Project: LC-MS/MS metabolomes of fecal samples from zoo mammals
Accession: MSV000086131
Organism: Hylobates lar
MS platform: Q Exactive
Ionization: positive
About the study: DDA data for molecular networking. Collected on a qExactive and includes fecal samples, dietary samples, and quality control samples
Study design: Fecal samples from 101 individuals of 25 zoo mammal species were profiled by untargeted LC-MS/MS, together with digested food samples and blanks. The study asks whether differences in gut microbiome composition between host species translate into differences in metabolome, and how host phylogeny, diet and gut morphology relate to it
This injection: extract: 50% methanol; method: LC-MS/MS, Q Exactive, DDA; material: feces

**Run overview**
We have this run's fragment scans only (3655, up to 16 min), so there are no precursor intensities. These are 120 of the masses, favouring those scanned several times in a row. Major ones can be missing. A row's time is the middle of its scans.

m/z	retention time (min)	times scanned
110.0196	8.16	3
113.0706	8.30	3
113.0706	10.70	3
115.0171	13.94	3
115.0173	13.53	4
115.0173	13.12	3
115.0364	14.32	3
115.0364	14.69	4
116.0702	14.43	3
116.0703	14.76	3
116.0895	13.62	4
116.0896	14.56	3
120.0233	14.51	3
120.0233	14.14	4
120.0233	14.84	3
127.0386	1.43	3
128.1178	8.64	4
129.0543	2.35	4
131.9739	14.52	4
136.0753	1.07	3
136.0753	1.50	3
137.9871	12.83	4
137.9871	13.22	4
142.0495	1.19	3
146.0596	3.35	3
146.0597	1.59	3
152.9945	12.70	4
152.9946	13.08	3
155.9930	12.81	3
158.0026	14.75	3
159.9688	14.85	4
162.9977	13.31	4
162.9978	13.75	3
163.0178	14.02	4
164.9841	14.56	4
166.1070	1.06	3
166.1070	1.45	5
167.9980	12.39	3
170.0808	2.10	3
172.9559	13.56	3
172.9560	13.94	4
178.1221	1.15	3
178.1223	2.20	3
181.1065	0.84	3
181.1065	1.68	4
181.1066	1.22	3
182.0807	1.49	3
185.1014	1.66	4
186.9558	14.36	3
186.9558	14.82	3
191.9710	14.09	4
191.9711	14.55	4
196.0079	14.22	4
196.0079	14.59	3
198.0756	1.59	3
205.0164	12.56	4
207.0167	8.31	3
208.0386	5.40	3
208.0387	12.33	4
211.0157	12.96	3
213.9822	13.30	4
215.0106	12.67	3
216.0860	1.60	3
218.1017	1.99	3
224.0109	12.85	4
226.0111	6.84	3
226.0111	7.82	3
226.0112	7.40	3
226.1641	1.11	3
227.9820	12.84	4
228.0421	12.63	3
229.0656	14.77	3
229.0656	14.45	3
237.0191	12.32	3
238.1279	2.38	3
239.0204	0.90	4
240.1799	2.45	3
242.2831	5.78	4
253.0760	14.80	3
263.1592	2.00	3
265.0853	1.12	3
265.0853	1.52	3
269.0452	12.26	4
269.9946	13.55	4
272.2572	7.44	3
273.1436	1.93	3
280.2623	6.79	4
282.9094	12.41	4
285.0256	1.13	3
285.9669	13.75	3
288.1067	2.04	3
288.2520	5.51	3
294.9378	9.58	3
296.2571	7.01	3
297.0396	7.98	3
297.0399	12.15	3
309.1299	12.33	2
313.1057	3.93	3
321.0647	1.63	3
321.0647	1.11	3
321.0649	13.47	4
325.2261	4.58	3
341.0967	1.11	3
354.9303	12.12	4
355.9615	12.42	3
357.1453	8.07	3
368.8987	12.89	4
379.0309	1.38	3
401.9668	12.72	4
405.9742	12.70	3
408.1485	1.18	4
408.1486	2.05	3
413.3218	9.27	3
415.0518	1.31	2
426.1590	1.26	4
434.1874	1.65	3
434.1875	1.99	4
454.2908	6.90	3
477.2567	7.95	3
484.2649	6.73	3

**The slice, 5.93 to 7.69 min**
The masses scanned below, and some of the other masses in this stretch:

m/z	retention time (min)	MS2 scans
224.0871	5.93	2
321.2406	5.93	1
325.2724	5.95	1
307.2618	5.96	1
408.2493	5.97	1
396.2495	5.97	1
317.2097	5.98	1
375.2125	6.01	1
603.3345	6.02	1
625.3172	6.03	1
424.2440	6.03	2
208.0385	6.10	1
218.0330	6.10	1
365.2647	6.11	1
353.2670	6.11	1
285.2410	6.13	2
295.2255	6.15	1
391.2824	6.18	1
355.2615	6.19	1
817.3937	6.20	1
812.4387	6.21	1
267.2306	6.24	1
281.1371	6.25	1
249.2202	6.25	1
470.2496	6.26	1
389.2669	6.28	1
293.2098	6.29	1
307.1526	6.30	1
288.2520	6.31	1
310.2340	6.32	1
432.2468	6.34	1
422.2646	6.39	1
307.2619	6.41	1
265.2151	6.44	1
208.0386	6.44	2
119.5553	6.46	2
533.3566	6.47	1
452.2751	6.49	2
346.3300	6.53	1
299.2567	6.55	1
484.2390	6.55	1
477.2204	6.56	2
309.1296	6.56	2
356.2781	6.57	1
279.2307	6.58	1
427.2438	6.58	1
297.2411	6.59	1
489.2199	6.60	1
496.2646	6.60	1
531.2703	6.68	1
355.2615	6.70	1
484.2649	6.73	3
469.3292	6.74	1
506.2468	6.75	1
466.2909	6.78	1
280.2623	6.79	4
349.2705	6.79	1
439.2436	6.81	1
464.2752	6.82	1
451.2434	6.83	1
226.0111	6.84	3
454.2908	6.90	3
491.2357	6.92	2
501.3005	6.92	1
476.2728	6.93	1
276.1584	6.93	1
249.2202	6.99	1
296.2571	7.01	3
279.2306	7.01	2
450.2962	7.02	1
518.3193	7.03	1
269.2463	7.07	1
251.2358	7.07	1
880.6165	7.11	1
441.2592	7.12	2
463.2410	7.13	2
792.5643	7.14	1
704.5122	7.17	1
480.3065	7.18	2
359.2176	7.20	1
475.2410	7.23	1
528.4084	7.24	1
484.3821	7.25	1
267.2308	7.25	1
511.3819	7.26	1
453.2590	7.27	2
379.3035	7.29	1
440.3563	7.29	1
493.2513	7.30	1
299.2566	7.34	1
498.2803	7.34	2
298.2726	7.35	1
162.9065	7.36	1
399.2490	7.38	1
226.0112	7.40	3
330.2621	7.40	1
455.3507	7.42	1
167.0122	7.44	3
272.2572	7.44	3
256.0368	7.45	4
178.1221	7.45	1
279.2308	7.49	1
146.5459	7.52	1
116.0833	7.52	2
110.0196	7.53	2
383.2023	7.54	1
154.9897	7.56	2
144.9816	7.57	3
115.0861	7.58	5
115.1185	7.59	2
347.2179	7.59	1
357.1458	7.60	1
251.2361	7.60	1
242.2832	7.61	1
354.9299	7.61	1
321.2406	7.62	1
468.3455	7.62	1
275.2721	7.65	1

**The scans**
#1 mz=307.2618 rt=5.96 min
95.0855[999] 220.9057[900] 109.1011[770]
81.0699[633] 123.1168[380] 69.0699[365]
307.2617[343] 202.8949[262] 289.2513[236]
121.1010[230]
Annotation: The ion is C20H35O2+.
Peak formulas, by exact mass: 307.2617 C20H35O2+ (precursor); 289.2513 C20H33O+ (loss of H2O); 123.1168 C9H15+ (loss of C11H20O2); 121.1010 C9H13+ (loss of C11H22O2); 109.1011 C8H13+ (loss of C12H22O2); 95.0855 C7H11+; 81.0699 C6H9+; 69.0699 C5H9+

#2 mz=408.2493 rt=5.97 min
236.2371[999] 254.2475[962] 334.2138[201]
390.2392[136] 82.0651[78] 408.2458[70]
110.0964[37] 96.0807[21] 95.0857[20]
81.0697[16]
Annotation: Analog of LPE O-16:1; mass difference -30.0470, -C2H6. Likely C19H38NO6P, observed as [M+H]+. The scaffold is a hypothesis.
Peak formulas, by exact mass: 390.2392 C19H37NO5P+ (loss of H2O); 334.2138 C16H33NO4P+ (loss of C3H6O2); 254.2475 C16H32NO+ (loss of C3H7O5P); 236.2371 C16H30N+ (loss of C3H9O6P); 95.0857 C7H11+; 81.0697 C6H9+

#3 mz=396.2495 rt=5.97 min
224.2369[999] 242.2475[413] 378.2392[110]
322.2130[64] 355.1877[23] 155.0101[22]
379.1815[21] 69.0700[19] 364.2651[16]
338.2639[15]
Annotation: Level 3: related to LPE O-16:1, with -C3H6 (-42.0470 Da). That gives C18H38NO6P ([M+H]+). Suggests C3H6 fewer (shorter chain).
Peak formulas, by exact mass: 378.2392 C18H37NO5P+ (loss of H2O); 322.2130 C15H33NO4P+ (loss of C3H6O2); 242.2475 C15H32NO+ (loss of C3H7O5P); 224.2369 C15H30N+ (loss of C3H9O6P); 155.0101 C3H8O5P+; 69.0700 C5H9+

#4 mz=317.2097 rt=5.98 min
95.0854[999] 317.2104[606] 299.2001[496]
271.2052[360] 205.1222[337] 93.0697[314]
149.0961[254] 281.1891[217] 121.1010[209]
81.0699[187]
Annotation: The ion is C20H29O3+.
Peak formulas, by exact mass: 317.2104 C20H29O3+ (precursor); 299.2001 C20H27O2+ (loss of H2O); 281.1891 C20H25O+ (loss of 2 H2O); 271.2052 C19H27O+ (loss of CH2O2); 205.1222 C13H17O2+ (loss of C7H12O); 149.0961 C10H13O+ (loss of C10H16O2); 121.1010 C9H13+ (loss of C11H16O3); 95.0854 C7H11+; 93.0697 C7H9+; 81.0699 C6H9+

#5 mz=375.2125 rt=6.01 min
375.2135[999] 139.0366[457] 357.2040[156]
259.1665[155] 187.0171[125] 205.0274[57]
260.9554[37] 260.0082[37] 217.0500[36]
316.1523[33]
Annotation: A weak lead: FA 20:4;O3, C20H32O5, [M+Na]+.
Peak formulas, by exact mass: 375.2135 C20H32NaO5+ (precursor); 357.2040 C20H30NaO4+ (loss of H2O); 259.1665 C15H24NaO2+ (loss of C5H8O3); 139.0366 C5H8NaO3+

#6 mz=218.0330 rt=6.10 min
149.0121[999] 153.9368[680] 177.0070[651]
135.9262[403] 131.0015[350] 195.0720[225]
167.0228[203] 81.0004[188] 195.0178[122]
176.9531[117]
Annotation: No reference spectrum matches. Formula: undetermined.

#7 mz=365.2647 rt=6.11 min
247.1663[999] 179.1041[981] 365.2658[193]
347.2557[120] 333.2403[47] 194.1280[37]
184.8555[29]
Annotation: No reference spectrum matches. Tentative formulas, best first: C20H38NaO4+ 0.24; C20H36F3O2+ 0.16. Losses from the precursor: H2O to 347.2557.

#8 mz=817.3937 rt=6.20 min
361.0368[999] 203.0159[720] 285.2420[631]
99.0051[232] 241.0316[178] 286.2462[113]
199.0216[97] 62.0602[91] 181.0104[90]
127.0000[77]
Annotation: Ion C41H62NaO15+, likely [M+Na]+ of C41H62O15; structure open.
Peak formulas, by exact mass: 361.0368 C11H14NaO12+; 285.2420 C17H33O3+; 241.0316 C8H10NaO7+; 203.0159 C5H8NaO7+; 199.0216 C6H8NaO6+; 181.0104 C6H6NaO5+; 127.0000 C3H4NaO4+; 99.0051 C2H4NaO3+
Candidates for C41H62O15 [M+Na]+, with the chance of each: Betavulgaroside IV, CC1(C)CCC2(C(=O)O)CCC3(C)C(=CCC4C5(C)CCC(OC6OC(C(=O)O)C(O)C(OC(OCC(=O)O)C(O)C(=O)O)C6O)C(C)(C)C5CCC43C)C2C1 (0.60); not listed (0.40)

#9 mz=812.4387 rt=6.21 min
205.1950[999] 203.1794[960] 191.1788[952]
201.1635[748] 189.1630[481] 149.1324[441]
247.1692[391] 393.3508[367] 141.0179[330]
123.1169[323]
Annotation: Comes out with scan 8, and together they fit one molecule, C41H62O15, as [M+Na]+ there and [M+NH4]+ here. Tentatively Betavulgaroside IV, CC1(C)CCC2(C(=O)O)CCC3(C)C(=CCC4C5(C)CCC(OC6OC(C(=O)O)C(O)C(OC(OCC(=O)O)C(O)C(=O)O)C6O)C(C)(C)C5CCC43C)C2C1 or a related isomer (C41H62O15, [M+NH4]+). Likely class: Prenol lipids.
Peak formulas, by exact mass: 393.3508 C29H45+; 247.1692 C16H23O2+; 205.1950 C15H25+; 203.1794 C15H23+; 201.1635 C15H21+; 191.1788 C14H23+; 189.1630 C14H21+; 149.1324 C11H17+; 141.0179 C6H5O4+; 123.1169 C9H15+
Candidates for C41H62O15 [M+NH4]+, with the chance of each: Betavulgaroside IV, CC1(C)CCC2(C(=O)O)CCC3(C)C(=CCC4C5(C)CCC(OC6OC(C(=O)O)C(O)C(OC(OCC(=O)O)C(O)C(=O)O)C6O)C(C)(C)C5CCC43C)C2C1 (0.37); CC1C(OC2OC(C(=O)O)C(O)C(O)C2OC2OC(C(=O)O)C(O)C(O)C2O)CCC2(C)C1CCC1(C)C2CC=C2C3CC(C)(C(=O)O)CCC3(C)CCC21C (0.07); not listed (0.56)

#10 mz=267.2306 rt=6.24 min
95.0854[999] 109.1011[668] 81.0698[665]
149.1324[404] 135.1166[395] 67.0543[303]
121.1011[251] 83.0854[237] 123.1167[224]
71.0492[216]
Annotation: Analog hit: FA 20:2 | [M+H]+ | delta -42.0470 | -C3H6. So [M+H]+ of C17H30O2. Most simply C3H6 fewer (shorter chain), position undetermined. The link is tentative.
Peak formulas, by exact mass: 149.1324 C11H17+ (loss of C6H14O2); 135.1166 C10H15+ (loss of C7H16O2); 123.1167 C9H15+ (loss of C8H16O2); 121.1011 C9H13+ (loss of C8H18O2); 109.1011 C8H13+ (loss of C9H18O2); 95.0854 C7H11+ (loss of C10H20O2); 83.0854 C6H11+ (loss of C11H20O2); 81.0698 C6H9+ (loss of C11H22O2); 67.0543 C5H7+

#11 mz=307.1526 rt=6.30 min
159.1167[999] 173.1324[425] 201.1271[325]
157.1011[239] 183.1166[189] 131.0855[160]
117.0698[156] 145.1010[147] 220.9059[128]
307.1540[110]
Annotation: The ion is C17H23O5+. Likely class: Prenol lipids.
Peak formulas, by exact mass: 307.1540 C17H23O5+ (precursor); 201.1271 C14H17O+ (loss of C3H6O4); 183.1166 C14H15+ (loss of C3H8O5); 173.1324 C13H17+ (loss of C4H6O5); 159.1167 C12H15+ (loss of C5H8O5); 157.1011 C12H13+ (loss of C5H10O5); 145.1010 C11H13+ (loss of C6H10O5); 131.0855 C10H11+ (loss of C7H12O5); 117.0698 C9H9+ (loss of C8H14O5)

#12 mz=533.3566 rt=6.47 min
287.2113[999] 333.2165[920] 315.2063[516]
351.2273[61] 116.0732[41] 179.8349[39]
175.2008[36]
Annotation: Ion formula probably C30H49N2O6+.
Peak formulas, by exact mass: 351.2273 C19H31N2O4+ (loss of C11H18O2); 333.2165 C19H29N2O3+; 315.2063 C19H27N2O2+; 287.2113 C18H27N2O+

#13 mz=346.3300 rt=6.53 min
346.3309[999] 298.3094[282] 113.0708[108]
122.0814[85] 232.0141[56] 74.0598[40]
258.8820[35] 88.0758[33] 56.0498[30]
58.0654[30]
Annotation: The ion is C20H44NO3+. Likely class: Organonitrogen compounds.
Peak formulas, by exact mass: 346.3309 C20H44NO3+ (precursor); 298.3094 C19H40NO+ (loss of CH4O2); 122.0814 C4H12NO3+; 88.0758 C4H10NO+; 74.0598 C3H8NO+; 58.0654 C3H8N+; 56.0498 C3H6N+
Candidates for C20H44NO3 [M]+, with the chance of each: CCCCCCCCCCCCCCCC[N+](O)(CCO)CCO (in silico) (0.14); CCCCCCCCCCCCCCCC[N+](CO)(CO)CCO (in silico) (0.03); not listed (0.83)

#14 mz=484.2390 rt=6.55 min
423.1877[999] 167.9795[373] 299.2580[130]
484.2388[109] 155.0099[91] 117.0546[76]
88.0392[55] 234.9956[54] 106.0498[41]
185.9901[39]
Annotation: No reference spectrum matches. Formula: undetermined. Fragments with one fitting formula: 117.0546 C5H9O3+, 88.0392 C3H6NO2+.

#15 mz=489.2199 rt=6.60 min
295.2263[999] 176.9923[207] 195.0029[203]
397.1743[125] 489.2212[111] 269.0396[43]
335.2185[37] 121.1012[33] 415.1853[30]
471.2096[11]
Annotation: Ion formula probably C21H39NaO9P+. Another ion of the same compound would help confirm this.
Peak formulas, by exact mass: 489.2212 C21H39NaO9P+ (precursor); 397.1743 C18H31NaO6P+ (loss of C3H8O3); 295.2263 C18H31O3+ (loss of C3H8NaO6P); 269.0396 C6H15NaO8P+; 195.0029 C3H9NaO6P+; 176.9923 C3H7NaO5P+

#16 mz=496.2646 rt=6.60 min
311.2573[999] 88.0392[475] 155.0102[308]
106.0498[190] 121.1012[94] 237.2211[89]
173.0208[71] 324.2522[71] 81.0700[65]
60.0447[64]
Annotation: A weak lead: LPS 16:1, C22H42NO9P, [M+H]+.
Peak formulas, by exact mass: 324.2522 C19H34NO3+ (loss of C3H9O6P); 311.2573 C19H35O3+ (loss of C3H8NO6P); 237.2211 C16H29O+; 173.0208 C3H10O6P+; 155.0102 C3H8O5P+; 121.1012 C9H13+; 106.0498 C3H8NO3+; 88.0392 C3H6NO2+; 81.0700 C6H9+; 60.0447 C2H6NO+

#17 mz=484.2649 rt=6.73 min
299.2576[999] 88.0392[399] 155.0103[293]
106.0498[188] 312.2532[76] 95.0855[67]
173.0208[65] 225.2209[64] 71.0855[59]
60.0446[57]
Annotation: A weak lead: LPS 15:0, C21H42NO9P, [M+H]+.
Peak formulas, by exact mass: 312.2532 C18H34NO3+ (loss of C3H9O6P); 299.2576 C18H35O3+ (loss of C3H8NO6P); 225.2209 C15H29O+; 173.0208 C3H10O6P+; 155.0103 C3H8O5P+; 106.0498 C3H8NO3+; 95.0855 C7H11+; 88.0392 C3H6NO2+; 71.0855 C5H11+; 60.0446 C2H6NO+

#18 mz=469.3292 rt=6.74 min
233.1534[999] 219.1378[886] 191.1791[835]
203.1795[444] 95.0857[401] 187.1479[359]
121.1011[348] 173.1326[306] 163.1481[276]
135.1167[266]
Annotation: The ion is C30H45O4+. Likely class: Prenol lipids.
Peak formulas, by exact mass: 233.1534 C15H21O2+; 219.1378 C14H19O2+; 203.1795 C15H23+; 191.1791 C14H23+; 187.1479 C14H19+; 173.1326 C13H17+; 163.1481 C12H19+; 135.1167 C10H15+; 121.1011 C9H13+; 95.0857 C7H11+

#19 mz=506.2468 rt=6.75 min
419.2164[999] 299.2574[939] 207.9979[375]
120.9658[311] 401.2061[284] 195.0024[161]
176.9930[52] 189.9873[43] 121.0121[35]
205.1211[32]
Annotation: Appears at about the same time as scan 17, and together they fit one molecule, C21H42NO9P, as [M+H]+ there and [M+Na]+ here. A weak lead: LPS 15:0, C21H42NO9P, [M+Na]+.
Peak formulas, by exact mass: 419.2164 C18H37NaO7P+ (loss of C3H5NO2); 401.2061 C18H35NaO6P+ (loss of C3H7NO3); 299.2574 C18H35O3+; 207.9979 C3H8NNaO6P+; 195.0024 C3H9NaO6P+; 189.9873 C3H6NNaO5P+; 176.9930 C3H7NaO5P+

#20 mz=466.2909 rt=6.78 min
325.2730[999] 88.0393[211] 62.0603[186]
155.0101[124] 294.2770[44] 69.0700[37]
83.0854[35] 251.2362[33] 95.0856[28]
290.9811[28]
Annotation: Fragments are those of a lysophosphatidylethanolamine. Mass fits LPE 17:1, C22H44NO7P, as [M+H]+.
Peak formulas, by exact mass: 325.2730 C20H37O3+ (loss of C2H8NO4P); 155.0101 C3H8O5P+; 88.0393 C3H6NO2+; 62.0603 C2H8NO+

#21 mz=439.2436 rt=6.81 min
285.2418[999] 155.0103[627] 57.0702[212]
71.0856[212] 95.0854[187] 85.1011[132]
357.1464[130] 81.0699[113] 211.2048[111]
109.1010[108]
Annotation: The ion is C20H40O8P+. Likely class: Glycerophospholipids.
Peak formulas, by exact mass: 285.2418 C17H33O3+ (loss of C3H7O5P); 211.2048 C14H27O+; 155.0103 C3H8O5P+; 109.1010 C8H13+; 95.0854 C7H11+; 85.1011 C6H13+; 81.0699 C6H9+; 71.0856 C5H11+; 57.0702 C4H9+

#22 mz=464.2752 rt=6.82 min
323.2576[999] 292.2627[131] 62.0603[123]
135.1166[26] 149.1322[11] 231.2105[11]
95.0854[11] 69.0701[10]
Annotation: Fragments are those of a lysophosphatidylethanolamine. Mass fits LPE 17:2, C22H42NO7P, as [M+H]+.
Peak formulas, by exact mass: 323.2576 C20H35O3+ (loss of C2H8NO4P); 292.2627 C19H34NO+ (loss of C3H9O6P); 62.0603 C2H8NO+

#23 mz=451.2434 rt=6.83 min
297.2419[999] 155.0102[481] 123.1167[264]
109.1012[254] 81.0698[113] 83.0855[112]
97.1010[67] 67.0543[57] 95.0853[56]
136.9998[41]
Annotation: A weak lead: LPG 15:1, C21H41O9P, [M+H-H2O]+.
Peak formulas, by exact mass: 297.2419 C18H33O3+ (loss of C3H7O5P); 155.0102 C3H8O5P+; 136.9998 C3H6O4P+; 123.1167 C9H15+; 109.1012 C8H13+; 97.1010 C7H13+; 95.0853 C7H11+; 83.0855 C6H11+; 81.0698 C6H9+; 67.0543 C5H7+

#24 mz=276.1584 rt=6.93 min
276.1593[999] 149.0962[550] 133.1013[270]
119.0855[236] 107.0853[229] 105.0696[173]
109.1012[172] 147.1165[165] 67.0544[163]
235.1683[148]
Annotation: The ion is C16H22NO3+.
Peak formulas, by exact mass: 276.1593 C16H22NO3+ (precursor); 149.0962 C10H13O+ (loss of C6H9NO2); 147.1165 C11H15+ (loss of C5H7NO3); 133.1013 C10H13+ (loss of C6H9NO3); 119.0855 C9H11+ (loss of C7H11NO3); 109.1012 C8H13+ (loss of C8H9NO3); 107.0853 C8H11+ (loss of C8H11NO3); 105.0696 C8H9+ (loss of C8H13NO3); 67.0544 C5H7+

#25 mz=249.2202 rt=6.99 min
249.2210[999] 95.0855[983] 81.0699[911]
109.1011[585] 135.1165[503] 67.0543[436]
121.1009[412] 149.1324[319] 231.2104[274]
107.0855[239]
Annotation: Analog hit: FA 16:1 | [M+H-H2O]+ | delta +12.0000 | +C. Ion formula C17H29O+. The formula is firmer than the structure.
Peak formulas, by exact mass: 249.2210 C17H29O+ (precursor); 231.2104 C17H27+ (loss of H2O); 149.1324 C11H17+ (loss of C6H12O); 135.1165 C10H15+ (loss of C7H14O); 121.1009 C9H13+ (loss of C8H16O); 109.1011 C8H13+ (loss of C9H16O); 107.0855 C8H11+ (loss of C9H18O); 95.0855 C7H11+ (loss of C10H18O); 81.0699 C6H9+ (loss of C11H20O); 67.0543 C5H7+ (loss of C12H22O)

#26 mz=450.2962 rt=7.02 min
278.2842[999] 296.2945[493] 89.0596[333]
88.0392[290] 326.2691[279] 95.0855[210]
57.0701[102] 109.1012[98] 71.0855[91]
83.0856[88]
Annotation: Ion formula probably C22H45NO6P+.
Peak formulas, by exact mass: 326.2691 C19H36NO3+ (loss of C3H9O3P); 296.2945 C19H38NO+ (loss of C3H7O5P); 278.2842 C19H36N+ (loss of C3H9O6P); 109.1012 C8H13+; 95.0855 C7H11+; 88.0392 C3H6NO2+; 83.0856 C6H11+; 71.0855 C5H11+; 57.0701 C4H9+

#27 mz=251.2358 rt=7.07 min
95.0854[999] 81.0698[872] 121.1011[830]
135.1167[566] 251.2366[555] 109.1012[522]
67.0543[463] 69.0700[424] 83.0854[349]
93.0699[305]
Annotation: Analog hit: FA 18:1 | [M+H-H2O]+ | delta -14.0157 | -CH2. That gives C17H31O+.
Peak formulas, by exact mass: 251.2366 C17H31O+ (precursor); 135.1167 C10H15+ (loss of C7H16O); 121.1011 C9H13+ (loss of C8H18O); 109.1012 C8H13+ (loss of C9H18O); 95.0854 C7H11+ (loss of C10H20O); 93.0699 C7H9+ (loss of C10H22O); 83.0854 C6H11+ (loss of C11H20O); 81.0698 C6H9+ (loss of C11H22O); 69.0700 C5H9+ (loss of C12H22O); 67.0543 C5H7+ (loss of C12H24O)

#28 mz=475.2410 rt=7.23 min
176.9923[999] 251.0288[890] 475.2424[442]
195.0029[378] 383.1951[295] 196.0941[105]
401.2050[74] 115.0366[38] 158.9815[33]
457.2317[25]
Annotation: Ion formula probably C21H41NaO8P+. Likely class: Glycerophospholipids.
Peak formulas, by exact mass: 475.2424 C21H41NaO8P+ (precursor); 401.2050 C18H35NaO6P+ (loss of C3H6O2); 383.1951 C18H33NaO5P+ (loss of C3H8O3); 251.0288 C6H13NaO7P+; 195.0029 C3H9NaO6P+; 176.9923 C3H7NaO5P+

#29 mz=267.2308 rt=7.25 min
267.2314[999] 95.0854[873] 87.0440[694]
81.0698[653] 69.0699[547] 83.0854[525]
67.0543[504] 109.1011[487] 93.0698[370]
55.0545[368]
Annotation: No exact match. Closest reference: FA 18:1 ([M+H-H2O]+ 265.2526), shifted by +1.9793 (+O -CH2). Ion formula C17H31O2+. The link is tentative.
Peak formulas, by exact mass: 267.2314 C17H31O2+ (precursor); 109.1011 C8H13+ (loss of C9H18O2); 95.0854 C7H11+ (loss of C10H20O2); 93.0698 C7H9+ (loss of C10H22O2); 87.0440 C4H7O2+ (loss of C13H24); 83.0854 C6H11+ (loss of C11H20O2); 81.0698 C6H9+ (loss of C11H22O2); 69.0699 C5H9+ (loss of C12H22O2); 67.0543 C5H7+; 55.0545 C4H7+

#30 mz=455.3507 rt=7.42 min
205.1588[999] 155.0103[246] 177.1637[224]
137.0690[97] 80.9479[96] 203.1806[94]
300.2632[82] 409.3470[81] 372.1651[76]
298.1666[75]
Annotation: Ion formula probably C30H47O3+.
Peak formulas, by exact mass: 409.3470 C29H45O+ (loss of CH2O2); 205.1588 C14H21O+; 177.1637 C13H21+

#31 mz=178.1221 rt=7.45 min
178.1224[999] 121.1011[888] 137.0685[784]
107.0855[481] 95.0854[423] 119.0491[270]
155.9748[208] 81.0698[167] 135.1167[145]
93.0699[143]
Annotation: The ion is C11H16NO+.
Peak formulas, by exact mass: 178.1224 C11H16NO+ (precursor); 135.1167 C10H15+ (loss of HNCO); 121.1011 C9H13+ (loss of C2H3NO); 119.0491 C8H7O+ (loss of C3H9N); 107.0855 C8H11+ (loss of C3H5NO); 95.0854 C7H11+ (loss of C4H5NO); 93.0699 C7H9+ (loss of C4H7NO); 81.0698 C6H9+ (loss of C5H7NO)

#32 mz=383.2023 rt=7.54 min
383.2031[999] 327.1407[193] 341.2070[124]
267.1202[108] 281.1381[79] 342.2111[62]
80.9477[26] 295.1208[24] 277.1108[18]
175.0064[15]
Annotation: Likely Tributyl citrate, CCCCOC(=O)CC(O)(CC(=O)OCCCC)C(=O)OCCCC (C18H32O7, [M+Na]+). Likely class: Carboxylic acids and derivatives.
Peak formulas, by exact mass: 383.2031 C18H32NaO7+ (precursor); 327.1407 C14H24NaO7+ (loss of C4H8); 281.1381 C15H21O5+; 267.1202 C12H20NaO5+ (loss of C6H12O2)
Candidates for C18H32O7 [M+Na]+, with the chance of each: Tributyl citrate, CCCCOC(=O)CC(O)(CC(=O)OCCCC)C(=O)OCCCC (0.72); tris(2-methylpropyl) 2-hydroxypropane-1,2,3-tricarboxylate, CC(C)COC(=O)CC(O)(CC(=O)OCC(C)C)C(=O)OCC(C)C (0.12); not listed (0.16)

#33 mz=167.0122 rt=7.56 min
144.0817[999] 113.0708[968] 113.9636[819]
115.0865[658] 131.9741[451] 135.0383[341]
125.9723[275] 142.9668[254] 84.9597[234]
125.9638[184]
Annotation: Likely inorganic or metal-containing ion. This scan alone may not settle the call.

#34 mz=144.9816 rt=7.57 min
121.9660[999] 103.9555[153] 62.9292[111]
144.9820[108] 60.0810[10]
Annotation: Likely inorganic or metal-containing ion.

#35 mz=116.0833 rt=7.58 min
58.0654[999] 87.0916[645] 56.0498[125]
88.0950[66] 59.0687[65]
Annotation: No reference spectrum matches. Formula: undetermined. Fragments with one fitting formula: 58.0654 C3H8N+, 56.0498 C3H6N+.

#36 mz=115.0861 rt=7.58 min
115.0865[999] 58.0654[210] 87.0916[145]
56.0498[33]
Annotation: Tentatively 1,3-Dimethyl-2-imidazolidinone, CN1CCN(C)C1=O (C5H10N2O, [M+H]+).
Peak formulas, by exact mass: 115.0865 C5H11N2O+ (precursor); 87.0916 C4H11N2+ (loss of CO); 58.0654 C3H8N+ (loss of C2H3NO); 56.0498 C3H6N+ (loss of C2H5NO)
Candidates for C5H10N2O [M+H]+, with the chance of each: 1,3-Dimethyl-2-imidazolidinone, CN1CCN(C)C1=O (0.68); 1-methylpiperazin-2-one, CN1CCNCC1=O (0.07); not listed (0.25)

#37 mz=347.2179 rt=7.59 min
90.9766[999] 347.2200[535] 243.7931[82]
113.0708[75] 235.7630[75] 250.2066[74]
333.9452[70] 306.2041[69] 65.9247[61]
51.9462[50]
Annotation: Ion formula probably C19H32NaO4+. Another ion of the same compound would help confirm this. Much of the strong signal is not assigned to this ion.

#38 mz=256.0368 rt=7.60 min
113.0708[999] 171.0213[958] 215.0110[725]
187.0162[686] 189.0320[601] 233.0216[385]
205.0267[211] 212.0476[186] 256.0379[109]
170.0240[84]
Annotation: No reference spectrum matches. Formula: undetermined. Losses from the precursor: CO2 to 212.0476. Fragments with one fitting formula: 113.0708 C5H9N2O+.

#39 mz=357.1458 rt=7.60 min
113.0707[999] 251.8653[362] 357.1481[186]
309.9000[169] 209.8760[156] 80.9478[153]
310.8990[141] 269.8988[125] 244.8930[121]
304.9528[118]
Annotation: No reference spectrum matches. Formula: undetermined. Fragments with one fitting formula: 113.0707 C5H9N2O+.

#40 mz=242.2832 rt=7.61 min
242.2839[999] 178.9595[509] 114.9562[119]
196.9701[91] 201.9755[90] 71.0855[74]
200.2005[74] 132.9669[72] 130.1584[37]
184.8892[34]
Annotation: Ion formula probably C16H36N+. The call may need more than this one scan.

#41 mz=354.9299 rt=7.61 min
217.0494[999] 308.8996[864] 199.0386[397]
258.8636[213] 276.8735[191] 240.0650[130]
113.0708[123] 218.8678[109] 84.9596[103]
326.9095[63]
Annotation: Likely inorganic or metal-containing ion. This scan alone may not settle the call.

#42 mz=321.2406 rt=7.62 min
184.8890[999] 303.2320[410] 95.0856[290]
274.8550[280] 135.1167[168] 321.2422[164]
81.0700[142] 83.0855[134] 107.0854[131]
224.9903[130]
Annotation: The ion is C20H33O3+.
Peak formulas, by exact mass: 321.2422 C20H33O3+ (precursor); 303.2320 C20H31O2+ (loss of H2O); 135.1167 C10H15+ (loss of C10H18O3); 107.0854 C8H11+; 95.0856 C7H11+; 83.0855 C6H11+; 81.0700 C6H9+

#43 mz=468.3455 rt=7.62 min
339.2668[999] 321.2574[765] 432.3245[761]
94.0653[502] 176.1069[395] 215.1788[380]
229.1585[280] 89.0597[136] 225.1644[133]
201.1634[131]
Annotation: The ion is C30H46NO3+. Likely class: Steroids and steroid derivatives.
Peak formulas, by exact mass: 432.3245 C30H42NO+ (loss of 2 H2O); 339.2668 C24H35O+ (loss of C6H11NO2); 321.2574 C24H33+ (loss of C6H13NO3); 229.1585 C16H21O+; 225.1644 C17H21+; 215.1788 C16H23+; 201.1634 C15H21+; 176.1069 C11H14NO+; 94.0653 C6H8N+

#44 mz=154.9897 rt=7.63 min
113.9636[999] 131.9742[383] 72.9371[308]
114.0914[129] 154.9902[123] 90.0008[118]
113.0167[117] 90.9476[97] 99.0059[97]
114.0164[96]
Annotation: Likely iron adduct ion: FeC4H7N2O+.

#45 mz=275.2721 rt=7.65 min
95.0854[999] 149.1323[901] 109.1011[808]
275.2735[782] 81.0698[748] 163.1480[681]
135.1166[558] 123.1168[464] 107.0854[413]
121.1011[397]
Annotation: The ion is C20H35+.
Peak formulas, by exact mass: 275.2735 C20H35+ (precursor); 163.1480 C12H19+ (loss of C8H16); 149.1323 C11H17+ (loss of C9H18); 135.1166 C10H15+ (loss of C10H20); 123.1168 C9H15+ (loss of C11H20); 121.1011 C9H13+ (loss of C11H22); 109.1011 C8H13+ (loss of C12H22); 107.0854 C8H11+ (loss of C12H24); 95.0854 C7H11+ (loss of C13H24); 81.0698 C6H9+ (loss of C14H26)

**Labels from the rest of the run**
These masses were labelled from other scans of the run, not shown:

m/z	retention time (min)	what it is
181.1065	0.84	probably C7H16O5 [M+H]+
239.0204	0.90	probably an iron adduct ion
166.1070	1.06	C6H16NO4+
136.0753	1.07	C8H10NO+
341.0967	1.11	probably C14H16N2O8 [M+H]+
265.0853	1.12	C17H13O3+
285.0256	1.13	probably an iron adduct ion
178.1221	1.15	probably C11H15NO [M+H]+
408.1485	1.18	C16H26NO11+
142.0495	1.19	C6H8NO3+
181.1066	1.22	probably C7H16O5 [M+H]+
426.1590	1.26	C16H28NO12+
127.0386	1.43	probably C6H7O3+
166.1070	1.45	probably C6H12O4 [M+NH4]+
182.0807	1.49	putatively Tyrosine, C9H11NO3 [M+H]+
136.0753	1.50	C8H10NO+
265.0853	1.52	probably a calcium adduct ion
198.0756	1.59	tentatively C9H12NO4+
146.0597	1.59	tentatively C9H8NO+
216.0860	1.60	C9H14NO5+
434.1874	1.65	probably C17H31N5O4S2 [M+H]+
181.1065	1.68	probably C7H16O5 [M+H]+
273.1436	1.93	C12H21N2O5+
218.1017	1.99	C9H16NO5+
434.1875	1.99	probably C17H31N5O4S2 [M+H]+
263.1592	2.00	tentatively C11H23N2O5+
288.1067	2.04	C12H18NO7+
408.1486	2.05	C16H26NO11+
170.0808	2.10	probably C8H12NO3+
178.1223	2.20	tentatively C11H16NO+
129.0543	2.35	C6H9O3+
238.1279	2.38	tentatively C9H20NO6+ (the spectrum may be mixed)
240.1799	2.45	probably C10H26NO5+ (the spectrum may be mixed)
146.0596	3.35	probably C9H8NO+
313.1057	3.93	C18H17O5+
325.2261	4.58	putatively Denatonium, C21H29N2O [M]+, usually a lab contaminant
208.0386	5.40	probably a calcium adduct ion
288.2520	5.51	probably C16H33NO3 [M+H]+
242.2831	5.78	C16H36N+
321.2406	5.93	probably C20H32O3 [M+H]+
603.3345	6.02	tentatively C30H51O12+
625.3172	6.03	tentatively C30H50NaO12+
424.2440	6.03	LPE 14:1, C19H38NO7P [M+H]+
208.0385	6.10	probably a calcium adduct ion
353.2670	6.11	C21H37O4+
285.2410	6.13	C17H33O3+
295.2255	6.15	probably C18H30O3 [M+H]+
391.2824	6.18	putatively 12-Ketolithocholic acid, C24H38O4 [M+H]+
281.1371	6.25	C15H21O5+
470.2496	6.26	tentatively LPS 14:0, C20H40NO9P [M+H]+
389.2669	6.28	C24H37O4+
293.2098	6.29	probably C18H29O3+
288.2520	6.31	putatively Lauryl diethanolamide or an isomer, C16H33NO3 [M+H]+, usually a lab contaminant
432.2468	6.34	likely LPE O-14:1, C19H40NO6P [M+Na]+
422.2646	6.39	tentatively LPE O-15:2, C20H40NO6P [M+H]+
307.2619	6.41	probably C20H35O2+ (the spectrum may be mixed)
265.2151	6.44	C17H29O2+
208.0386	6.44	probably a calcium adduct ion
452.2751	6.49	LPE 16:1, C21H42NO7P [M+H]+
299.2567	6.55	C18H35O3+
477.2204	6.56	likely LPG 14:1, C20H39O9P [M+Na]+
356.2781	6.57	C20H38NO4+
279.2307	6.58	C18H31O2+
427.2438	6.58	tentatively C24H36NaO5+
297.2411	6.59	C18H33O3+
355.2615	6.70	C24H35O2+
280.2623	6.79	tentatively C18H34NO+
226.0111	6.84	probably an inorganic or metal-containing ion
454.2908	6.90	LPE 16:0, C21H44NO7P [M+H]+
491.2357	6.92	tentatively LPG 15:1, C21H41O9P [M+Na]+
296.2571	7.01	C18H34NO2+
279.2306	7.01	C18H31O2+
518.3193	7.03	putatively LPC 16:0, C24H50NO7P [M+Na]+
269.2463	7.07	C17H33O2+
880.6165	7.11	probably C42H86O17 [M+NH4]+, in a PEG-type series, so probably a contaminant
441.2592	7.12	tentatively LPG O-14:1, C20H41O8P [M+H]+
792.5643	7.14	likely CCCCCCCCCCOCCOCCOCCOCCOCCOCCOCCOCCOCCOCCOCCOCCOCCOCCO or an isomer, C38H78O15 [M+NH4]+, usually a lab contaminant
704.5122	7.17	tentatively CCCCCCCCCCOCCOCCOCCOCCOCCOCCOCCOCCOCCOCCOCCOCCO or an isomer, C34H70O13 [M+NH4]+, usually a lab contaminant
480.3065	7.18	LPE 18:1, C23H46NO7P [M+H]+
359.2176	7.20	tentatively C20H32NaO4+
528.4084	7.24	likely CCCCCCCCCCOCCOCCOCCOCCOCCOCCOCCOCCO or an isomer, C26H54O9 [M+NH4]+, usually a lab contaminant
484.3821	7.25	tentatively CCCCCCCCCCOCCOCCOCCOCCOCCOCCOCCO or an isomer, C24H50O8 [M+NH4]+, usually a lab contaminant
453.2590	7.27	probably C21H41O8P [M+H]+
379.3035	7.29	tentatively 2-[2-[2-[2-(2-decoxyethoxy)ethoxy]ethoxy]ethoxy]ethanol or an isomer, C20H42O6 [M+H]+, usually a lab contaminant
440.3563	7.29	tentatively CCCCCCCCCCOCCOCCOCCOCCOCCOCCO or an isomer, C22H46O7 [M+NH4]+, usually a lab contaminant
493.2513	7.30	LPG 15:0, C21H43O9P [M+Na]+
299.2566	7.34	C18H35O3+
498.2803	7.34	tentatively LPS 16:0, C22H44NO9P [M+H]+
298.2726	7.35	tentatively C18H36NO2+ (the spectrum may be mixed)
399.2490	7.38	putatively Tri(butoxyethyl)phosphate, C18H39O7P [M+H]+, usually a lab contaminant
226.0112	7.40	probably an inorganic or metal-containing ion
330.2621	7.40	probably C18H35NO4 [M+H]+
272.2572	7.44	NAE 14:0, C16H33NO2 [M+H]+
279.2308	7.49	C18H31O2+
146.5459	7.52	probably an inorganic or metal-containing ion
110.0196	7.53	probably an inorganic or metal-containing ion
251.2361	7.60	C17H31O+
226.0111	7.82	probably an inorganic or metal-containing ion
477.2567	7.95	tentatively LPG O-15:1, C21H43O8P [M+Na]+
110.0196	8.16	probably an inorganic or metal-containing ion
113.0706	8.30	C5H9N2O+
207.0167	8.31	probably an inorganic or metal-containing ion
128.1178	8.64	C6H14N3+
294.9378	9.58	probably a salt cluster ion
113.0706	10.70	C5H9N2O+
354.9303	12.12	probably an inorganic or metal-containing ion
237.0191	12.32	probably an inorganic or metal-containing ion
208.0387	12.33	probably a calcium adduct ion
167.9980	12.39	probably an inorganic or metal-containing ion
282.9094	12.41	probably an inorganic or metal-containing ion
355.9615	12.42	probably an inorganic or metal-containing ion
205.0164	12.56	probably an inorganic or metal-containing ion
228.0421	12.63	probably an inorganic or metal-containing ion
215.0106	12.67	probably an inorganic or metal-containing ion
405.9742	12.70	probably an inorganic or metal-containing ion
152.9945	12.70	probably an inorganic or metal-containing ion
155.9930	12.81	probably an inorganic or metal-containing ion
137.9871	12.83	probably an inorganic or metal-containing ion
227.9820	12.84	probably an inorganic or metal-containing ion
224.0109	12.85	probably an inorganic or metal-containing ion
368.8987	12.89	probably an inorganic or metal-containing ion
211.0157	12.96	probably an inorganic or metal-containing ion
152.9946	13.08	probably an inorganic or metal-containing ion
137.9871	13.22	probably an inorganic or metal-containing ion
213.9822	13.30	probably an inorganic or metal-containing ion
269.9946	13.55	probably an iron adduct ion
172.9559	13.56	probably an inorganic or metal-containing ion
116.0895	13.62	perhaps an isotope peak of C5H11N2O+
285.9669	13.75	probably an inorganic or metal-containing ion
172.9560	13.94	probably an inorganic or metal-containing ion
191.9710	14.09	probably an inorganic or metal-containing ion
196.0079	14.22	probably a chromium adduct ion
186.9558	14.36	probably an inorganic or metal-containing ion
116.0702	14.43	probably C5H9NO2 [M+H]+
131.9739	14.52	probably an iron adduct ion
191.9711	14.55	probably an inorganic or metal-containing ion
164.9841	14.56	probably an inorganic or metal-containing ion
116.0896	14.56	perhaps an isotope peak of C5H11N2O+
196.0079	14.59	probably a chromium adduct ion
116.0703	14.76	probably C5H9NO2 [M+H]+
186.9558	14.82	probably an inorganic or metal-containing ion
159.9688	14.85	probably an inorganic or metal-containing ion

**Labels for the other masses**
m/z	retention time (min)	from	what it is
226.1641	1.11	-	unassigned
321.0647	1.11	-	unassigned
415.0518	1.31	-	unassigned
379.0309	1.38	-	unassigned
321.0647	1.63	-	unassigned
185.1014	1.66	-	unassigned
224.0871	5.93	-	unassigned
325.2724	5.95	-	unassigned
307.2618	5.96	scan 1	C20H35O2+
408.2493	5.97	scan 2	probably C19H38NO6P [M+H]+
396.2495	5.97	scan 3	probably C18H38NO6P [M+H]+
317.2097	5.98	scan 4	C20H29O3+
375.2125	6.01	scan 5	tentatively FA 20:4;O3, C20H32O5 [M+Na]+
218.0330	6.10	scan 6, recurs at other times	unassigned (perhaps background, or a peak's tail)
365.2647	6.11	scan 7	unassigned
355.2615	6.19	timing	probably [M+H-2H2O]+ of the molecule that gives 391.2824 (putatively 12-Ketolithocholic acid)
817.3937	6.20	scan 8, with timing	probably [M+Na]+ of the molecule that gives 812.4387 (tentatively Betavulgaroside IV or an isomer)
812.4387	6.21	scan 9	tentatively Betavulgaroside IV or an isomer, C41H62O15 [M+NH4]+
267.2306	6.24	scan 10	probably C17H30O2 [M+H]+
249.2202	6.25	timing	probably [M+H-H2O]+ of the molecule that gives 267.2306 (C17H30O2)
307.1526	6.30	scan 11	C17H23O5+
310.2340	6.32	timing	probably [M+Na]+ of the molecule that gives 288.2520 (putatively Lauryl diethanolamide or an isomer), usually a lab contaminant
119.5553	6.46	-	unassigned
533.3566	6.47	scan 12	tentatively C30H49N2O6+
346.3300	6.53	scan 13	C20H44NO3+
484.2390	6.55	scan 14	unassigned
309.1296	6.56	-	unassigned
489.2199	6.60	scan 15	tentatively C21H39NaO9P+
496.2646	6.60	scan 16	tentatively LPS 16:1, C22H42NO9P [M+H]+
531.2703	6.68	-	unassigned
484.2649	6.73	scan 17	tentatively LPS 15:0, C21H42NO9P [M+H]+
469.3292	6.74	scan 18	C30H45O4+
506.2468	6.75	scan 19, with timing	probably [M+Na]+ of the molecule that gives 484.2649 (tentatively LPS 15:0)
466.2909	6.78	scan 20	LPE 17:1, C22H44NO7P [M+H]+
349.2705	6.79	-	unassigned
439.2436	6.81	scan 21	C20H40O8P+
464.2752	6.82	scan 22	LPE 17:2, C22H42NO7P [M+H]+
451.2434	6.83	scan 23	tentatively LPG 15:1, C21H41O9P [M+H-H2O]+
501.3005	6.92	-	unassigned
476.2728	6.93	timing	probably [M+Na]+ of the molecule that gives 454.2908 (LPE 16:0)
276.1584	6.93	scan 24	C16H22NO3+
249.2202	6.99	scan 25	C17H29O+
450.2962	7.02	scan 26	tentatively C22H45NO6P+
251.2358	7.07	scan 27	C17H31O+
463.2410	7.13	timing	probably [M+Na]+ of the molecule that gives 441.2592 (tentatively LPG O-14:1)
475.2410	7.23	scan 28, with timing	probably [M+Na]+ of the molecule that gives 453.2590 (C21H41O8P)
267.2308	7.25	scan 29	C17H31O2+
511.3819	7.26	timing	probably [M+H]+ of the molecule that gives 528.4084 (likely CCCCCCCCCCOCCOCCOCCOCCOCCOCCOCCOCCO or an isomer), usually a lab contaminant
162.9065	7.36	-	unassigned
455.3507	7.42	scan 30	tentatively C30H47O3+
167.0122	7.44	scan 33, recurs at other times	probably an inorganic or metal-containing ion (perhaps background, or a peak's tail)
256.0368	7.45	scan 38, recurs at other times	unassigned (perhaps background, or a peak's tail)
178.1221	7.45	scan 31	C11H16NO+
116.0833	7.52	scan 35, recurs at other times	unassigned (perhaps background, or a peak's tail)
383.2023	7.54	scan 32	likely Tributyl citrate, C18H32O7 [M+Na]+, usually a lab contaminant
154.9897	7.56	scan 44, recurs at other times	probably an iron adduct ion (perhaps background, or a peak's tail)
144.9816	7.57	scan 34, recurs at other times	probably an inorganic or metal-containing ion (perhaps background, or a peak's tail)
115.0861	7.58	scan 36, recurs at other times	tentatively 1,3-Dimethyl-2-imidazolidinone, C5H10N2O [M+H]+ (perhaps background, or a peak's tail)
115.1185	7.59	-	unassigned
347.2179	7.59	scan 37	tentatively C19H32NaO4+ (the spectrum may be mixed)
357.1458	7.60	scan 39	unassigned
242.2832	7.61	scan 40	tentatively C16H36N+
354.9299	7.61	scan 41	probably an inorganic or metal-containing ion
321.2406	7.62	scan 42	C20H33O3+
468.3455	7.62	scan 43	C30H46NO3+
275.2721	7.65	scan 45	C20H35+
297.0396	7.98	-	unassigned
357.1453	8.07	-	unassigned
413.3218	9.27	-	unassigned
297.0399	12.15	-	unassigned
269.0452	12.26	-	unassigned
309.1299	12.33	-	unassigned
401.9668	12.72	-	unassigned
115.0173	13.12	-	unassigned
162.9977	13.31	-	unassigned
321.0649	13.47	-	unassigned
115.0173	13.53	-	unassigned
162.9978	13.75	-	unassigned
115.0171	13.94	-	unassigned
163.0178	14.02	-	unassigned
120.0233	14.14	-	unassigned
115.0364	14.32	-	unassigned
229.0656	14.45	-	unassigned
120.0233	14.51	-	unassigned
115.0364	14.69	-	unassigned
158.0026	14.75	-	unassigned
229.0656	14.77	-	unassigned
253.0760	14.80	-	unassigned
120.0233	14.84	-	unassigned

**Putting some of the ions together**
- At 6.18 min, 2 masses probably come from one molecule, putatively 12-Ketolithocholic acid (C24H38O4): 391.2824 [M+H]+ and 355.2615 [M+H-2H2O]+.
- At 6.21 min, 2 masses probably come from one molecule, tentatively Betavulgaroside IV or an isomer (C41H62O15): 812.4387 [M+NH4]+ and 817.3937 [M+Na]+.
- At 6.24 min, 2 masses probably come from one molecule, C17H30O2: 267.2306 [M+H]+ and 249.2202 [M+H-H2O]+.
- At 6.31 min, 2 masses probably come from one molecule, putatively Lauryl diethanolamide or an isomer (C16H33NO3), usually a lab contaminant: 288.2520 [M+H]+ and 310.2340 [M+Na]+.
- At 6.73 min, 2 masses probably come from one molecule, tentatively LPS 15:0 (C21H42NO9P): 484.2649 [M+H]+ and 506.2468 [M+Na]+.
- At 6.90 min, 2 masses probably come from one molecule, LPE 16:0 (C21H44NO7P): 454.2908 [M+H]+ and 476.2728 [M+Na]+.
- At 7.12 min, 2 masses probably come from one molecule, tentatively LPG O-14:1 (C20H41O8P): 441.2592 [M+H]+ and 463.2410 [M+Na]+.
- At 7.24 min, 2 masses probably come from one molecule, likely CCCCCCCCCCOCCOCCOCCOCCOCCOCCOCCOCCO or an isomer (C26H54O9), usually a lab contaminant: 528.4084 [M+NH4]+ and 511.3819 [M+H]+.
- At 7.27 min, 2 masses probably come from one molecule, C21H41O8P: 453.2590 [M+H]+ and 475.2410 [M+Na]+.